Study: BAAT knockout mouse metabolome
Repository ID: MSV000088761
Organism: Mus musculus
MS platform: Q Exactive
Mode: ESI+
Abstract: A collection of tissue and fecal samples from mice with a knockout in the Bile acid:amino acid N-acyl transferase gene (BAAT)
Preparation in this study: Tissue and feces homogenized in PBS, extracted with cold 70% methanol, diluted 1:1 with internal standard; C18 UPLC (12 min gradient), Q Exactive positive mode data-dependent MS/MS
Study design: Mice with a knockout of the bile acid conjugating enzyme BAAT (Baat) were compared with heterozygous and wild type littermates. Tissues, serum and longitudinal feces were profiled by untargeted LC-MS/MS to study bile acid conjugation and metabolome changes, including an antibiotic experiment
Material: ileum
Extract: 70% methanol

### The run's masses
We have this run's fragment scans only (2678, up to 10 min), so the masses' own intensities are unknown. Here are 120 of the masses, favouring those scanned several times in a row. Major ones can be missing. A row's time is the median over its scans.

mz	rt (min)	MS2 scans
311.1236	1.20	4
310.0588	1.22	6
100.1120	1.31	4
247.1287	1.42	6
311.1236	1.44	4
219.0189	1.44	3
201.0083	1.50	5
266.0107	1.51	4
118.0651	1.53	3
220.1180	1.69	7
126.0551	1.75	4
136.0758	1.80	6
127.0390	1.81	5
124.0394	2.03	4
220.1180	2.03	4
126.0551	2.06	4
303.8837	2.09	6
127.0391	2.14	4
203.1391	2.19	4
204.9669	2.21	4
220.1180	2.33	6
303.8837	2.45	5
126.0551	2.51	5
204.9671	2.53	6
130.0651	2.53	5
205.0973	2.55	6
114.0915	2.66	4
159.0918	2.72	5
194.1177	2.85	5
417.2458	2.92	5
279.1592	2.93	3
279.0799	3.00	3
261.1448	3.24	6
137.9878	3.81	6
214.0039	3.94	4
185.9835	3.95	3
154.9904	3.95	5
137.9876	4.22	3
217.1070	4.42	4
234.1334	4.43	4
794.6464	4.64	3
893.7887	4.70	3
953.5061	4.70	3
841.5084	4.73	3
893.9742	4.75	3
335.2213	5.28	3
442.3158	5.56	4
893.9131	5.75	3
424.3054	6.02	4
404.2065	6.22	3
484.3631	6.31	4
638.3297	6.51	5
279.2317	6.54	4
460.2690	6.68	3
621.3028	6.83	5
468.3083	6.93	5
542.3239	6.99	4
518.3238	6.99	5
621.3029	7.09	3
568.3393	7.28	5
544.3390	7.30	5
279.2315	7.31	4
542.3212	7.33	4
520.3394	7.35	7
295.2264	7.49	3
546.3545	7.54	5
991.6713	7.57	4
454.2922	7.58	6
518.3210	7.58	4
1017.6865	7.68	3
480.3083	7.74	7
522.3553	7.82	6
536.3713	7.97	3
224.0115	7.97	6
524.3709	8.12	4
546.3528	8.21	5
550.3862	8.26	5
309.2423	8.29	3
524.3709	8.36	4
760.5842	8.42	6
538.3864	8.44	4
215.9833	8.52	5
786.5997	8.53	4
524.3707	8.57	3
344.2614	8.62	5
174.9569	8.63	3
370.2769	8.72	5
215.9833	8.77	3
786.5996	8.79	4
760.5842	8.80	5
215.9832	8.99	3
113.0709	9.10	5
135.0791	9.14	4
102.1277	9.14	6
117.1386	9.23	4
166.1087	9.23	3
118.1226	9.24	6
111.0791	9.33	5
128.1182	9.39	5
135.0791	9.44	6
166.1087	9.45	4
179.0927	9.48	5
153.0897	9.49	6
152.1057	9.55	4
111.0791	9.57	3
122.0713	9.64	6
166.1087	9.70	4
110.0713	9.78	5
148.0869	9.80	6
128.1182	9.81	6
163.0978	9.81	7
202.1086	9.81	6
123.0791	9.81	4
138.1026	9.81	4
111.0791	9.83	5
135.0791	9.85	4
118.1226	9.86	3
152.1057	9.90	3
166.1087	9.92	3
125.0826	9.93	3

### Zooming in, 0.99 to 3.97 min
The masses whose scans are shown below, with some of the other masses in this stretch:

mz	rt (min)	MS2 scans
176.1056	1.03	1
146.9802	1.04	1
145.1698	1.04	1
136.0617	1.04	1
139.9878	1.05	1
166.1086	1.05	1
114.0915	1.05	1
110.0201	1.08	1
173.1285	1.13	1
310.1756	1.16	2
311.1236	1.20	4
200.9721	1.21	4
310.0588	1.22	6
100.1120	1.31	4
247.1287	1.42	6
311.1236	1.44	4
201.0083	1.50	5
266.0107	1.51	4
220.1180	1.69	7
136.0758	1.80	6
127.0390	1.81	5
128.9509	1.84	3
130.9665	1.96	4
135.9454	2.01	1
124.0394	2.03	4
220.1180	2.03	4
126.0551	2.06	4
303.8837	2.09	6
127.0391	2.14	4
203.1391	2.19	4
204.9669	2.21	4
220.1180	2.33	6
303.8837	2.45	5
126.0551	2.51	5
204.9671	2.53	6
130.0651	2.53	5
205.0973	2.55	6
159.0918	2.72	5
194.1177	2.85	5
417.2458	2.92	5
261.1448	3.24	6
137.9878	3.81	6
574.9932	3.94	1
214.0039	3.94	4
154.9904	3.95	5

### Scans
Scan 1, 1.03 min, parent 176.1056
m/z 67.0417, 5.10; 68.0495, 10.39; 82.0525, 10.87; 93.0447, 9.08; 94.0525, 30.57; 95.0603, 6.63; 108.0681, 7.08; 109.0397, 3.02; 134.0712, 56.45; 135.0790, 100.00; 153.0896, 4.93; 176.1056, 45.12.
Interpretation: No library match. Formula: undetermined. By mass alone: 134.0712 C7H8N3+, 68.0495 C4H6N+.

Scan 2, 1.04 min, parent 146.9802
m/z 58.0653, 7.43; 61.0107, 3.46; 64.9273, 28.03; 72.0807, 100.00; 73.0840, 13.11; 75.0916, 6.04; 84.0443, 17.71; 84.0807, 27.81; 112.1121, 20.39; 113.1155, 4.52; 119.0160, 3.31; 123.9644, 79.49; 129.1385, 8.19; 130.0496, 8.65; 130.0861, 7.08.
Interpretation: Reads as inorganic or metal-containing ion. A better scan would help confirm this.

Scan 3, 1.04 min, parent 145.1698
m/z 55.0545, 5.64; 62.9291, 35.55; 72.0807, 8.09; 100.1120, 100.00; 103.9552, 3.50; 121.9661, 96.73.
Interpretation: C8H21N2+; most likely C8H20N2 as [M+H]+. No structure assigned. Much of the strong signal is not assigned to this ion.

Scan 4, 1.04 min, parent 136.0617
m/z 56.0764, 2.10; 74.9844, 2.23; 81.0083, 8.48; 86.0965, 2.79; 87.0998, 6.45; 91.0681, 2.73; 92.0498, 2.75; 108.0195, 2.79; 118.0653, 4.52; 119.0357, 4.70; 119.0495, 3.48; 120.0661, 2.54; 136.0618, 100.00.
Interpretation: The ion is C5H6N5+.

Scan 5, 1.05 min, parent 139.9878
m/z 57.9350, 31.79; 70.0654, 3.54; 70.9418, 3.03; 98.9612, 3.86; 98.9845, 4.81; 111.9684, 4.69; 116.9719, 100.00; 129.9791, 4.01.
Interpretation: Reads as inorganic or metal-containing ion.

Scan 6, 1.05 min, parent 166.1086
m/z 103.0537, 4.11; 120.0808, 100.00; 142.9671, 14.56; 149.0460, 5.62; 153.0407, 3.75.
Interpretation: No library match. Formula: undetermined. By mass alone: 120.0808 C8H10N+.

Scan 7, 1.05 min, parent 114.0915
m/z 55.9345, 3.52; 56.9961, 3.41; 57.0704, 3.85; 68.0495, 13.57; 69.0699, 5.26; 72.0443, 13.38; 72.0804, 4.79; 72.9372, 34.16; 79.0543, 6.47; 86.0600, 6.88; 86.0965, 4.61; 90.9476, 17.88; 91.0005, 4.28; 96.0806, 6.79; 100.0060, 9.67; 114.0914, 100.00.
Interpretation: Tentative composition C6H12NO+.

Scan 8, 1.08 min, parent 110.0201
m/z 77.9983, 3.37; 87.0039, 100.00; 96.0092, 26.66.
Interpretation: Reads as inorganic or metal-containing ion.

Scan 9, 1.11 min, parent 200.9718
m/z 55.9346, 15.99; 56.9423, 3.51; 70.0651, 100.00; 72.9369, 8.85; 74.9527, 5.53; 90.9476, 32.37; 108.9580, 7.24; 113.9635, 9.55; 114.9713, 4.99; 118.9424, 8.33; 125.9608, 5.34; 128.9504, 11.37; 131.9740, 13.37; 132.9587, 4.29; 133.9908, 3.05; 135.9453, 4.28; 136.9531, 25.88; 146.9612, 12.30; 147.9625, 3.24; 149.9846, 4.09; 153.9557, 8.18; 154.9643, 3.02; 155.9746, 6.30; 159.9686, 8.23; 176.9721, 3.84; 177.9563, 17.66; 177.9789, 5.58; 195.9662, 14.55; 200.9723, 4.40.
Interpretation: Reads as inorganic or metal-containing ion.

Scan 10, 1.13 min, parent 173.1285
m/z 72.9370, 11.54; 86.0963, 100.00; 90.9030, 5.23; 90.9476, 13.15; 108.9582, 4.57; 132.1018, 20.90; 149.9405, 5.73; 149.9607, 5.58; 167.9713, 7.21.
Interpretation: Tentative composition C8H17N2O2+.
Peak assignments: 86.0963 = C5H12N+ (loss of C3H5NO2); 132.1018 = C6H14NO2+ (loss of C2H3N)

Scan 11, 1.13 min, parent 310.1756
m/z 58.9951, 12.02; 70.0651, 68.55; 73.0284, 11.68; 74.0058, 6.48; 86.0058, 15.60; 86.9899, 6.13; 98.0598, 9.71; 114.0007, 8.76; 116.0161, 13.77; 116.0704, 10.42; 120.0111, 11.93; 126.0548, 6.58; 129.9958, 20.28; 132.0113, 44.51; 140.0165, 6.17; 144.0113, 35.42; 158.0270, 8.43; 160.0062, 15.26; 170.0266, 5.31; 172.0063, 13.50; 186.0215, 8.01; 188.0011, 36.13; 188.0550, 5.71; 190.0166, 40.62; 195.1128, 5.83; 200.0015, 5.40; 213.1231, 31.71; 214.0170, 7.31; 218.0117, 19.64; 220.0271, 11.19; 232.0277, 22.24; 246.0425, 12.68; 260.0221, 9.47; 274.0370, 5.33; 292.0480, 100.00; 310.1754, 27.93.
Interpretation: The ion is C15H24N3O4+. A better scan would help confirm this. Much of the strong signal is not assigned to this ion.

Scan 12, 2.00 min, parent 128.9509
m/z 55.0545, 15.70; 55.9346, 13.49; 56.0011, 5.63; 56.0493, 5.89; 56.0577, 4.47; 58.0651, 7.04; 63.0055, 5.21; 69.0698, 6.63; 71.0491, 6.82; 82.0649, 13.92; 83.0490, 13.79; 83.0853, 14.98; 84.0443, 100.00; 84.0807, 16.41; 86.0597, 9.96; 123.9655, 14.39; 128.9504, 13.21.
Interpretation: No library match. Formula: undetermined.

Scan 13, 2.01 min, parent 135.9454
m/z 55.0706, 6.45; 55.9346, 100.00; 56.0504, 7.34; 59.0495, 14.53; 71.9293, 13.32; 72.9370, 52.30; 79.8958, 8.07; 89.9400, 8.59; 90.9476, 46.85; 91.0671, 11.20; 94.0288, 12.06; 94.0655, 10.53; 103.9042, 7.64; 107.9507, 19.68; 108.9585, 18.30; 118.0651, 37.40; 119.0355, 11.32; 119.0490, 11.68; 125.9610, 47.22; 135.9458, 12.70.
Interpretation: Reads as inorganic or metal-containing ion.

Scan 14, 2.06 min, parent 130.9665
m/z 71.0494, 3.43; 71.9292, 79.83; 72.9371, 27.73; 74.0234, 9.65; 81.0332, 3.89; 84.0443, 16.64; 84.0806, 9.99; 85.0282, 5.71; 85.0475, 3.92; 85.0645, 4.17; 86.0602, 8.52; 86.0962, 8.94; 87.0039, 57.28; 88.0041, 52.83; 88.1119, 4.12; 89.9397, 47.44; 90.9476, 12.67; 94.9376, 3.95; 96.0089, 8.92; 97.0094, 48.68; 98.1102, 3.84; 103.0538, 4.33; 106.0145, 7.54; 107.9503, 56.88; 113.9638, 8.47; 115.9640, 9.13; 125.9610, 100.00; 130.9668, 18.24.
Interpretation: Likely iron adduct ion: FeC2H5NO2+.

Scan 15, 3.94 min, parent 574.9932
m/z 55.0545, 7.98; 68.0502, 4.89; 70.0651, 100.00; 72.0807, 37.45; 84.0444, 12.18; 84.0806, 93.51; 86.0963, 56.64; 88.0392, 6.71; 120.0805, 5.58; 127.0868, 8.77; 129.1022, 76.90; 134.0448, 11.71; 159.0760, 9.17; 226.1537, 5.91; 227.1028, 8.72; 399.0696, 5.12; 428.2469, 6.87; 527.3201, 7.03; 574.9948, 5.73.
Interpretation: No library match. Formula: undetermined. By mass alone: 159.0760 C6H11N2O3+, 129.1022 C6H13N2O+, 127.0868 C6H11N2O+, 120.0805 C8H10N+, 88.0392 C3H6NO2+, 86.0963 C5H12N+, 84.0806 C5H10N+, 84.0444 C4H6NO+, 72.0807 C4H10N+, 70.0651 C4H8N+, 55.0545 C4H7+.

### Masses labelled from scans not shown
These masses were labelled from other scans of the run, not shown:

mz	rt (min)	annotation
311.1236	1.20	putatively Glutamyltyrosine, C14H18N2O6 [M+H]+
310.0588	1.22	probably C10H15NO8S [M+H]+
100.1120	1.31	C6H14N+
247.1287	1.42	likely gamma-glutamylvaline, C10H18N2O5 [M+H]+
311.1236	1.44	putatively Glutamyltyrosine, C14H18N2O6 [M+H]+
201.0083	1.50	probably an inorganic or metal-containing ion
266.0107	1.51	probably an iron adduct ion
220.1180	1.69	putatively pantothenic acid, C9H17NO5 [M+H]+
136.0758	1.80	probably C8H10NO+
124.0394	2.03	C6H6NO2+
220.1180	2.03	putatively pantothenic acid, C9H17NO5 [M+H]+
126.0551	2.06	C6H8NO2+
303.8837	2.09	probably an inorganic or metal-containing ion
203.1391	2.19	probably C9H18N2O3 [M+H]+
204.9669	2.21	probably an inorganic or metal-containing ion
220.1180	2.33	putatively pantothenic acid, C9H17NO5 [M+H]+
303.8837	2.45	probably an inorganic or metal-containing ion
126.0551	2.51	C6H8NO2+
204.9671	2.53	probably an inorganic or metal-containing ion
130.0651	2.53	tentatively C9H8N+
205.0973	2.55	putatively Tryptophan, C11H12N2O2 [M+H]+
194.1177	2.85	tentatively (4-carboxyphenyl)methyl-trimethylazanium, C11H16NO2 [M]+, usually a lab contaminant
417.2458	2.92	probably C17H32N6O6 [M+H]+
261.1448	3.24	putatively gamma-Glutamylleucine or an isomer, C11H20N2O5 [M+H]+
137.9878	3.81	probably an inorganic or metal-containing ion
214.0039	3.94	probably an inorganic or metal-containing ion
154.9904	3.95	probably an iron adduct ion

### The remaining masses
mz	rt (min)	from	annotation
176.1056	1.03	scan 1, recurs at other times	not assigned (perhaps background, or a peak's tail)
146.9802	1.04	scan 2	probably an inorganic or metal-containing ion
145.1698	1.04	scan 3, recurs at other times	probably C8H20N2 [M+H]+ (the spectrum may be mixed) (perhaps background, or a peak's tail)
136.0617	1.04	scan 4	probably C5H6N5+
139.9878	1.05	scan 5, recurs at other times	probably an inorganic or metal-containing ion (perhaps background, or a peak's tail)
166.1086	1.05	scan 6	not assigned
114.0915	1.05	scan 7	tentatively C6H12NO+
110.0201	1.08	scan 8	probably an inorganic or metal-containing ion
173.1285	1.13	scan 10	tentatively C8H17N2O2+
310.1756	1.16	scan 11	probably C15H24N3O4+ (the spectrum may be mixed)
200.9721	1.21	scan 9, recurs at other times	probably an inorganic or metal-containing ion (perhaps background, or a peak's tail)
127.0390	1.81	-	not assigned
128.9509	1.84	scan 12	not assigned
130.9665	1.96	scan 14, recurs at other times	probably an iron adduct ion (perhaps background, or a peak's tail)
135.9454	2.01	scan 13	probably an inorganic or metal-containing ion
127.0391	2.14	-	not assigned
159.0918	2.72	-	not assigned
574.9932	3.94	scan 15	not assigned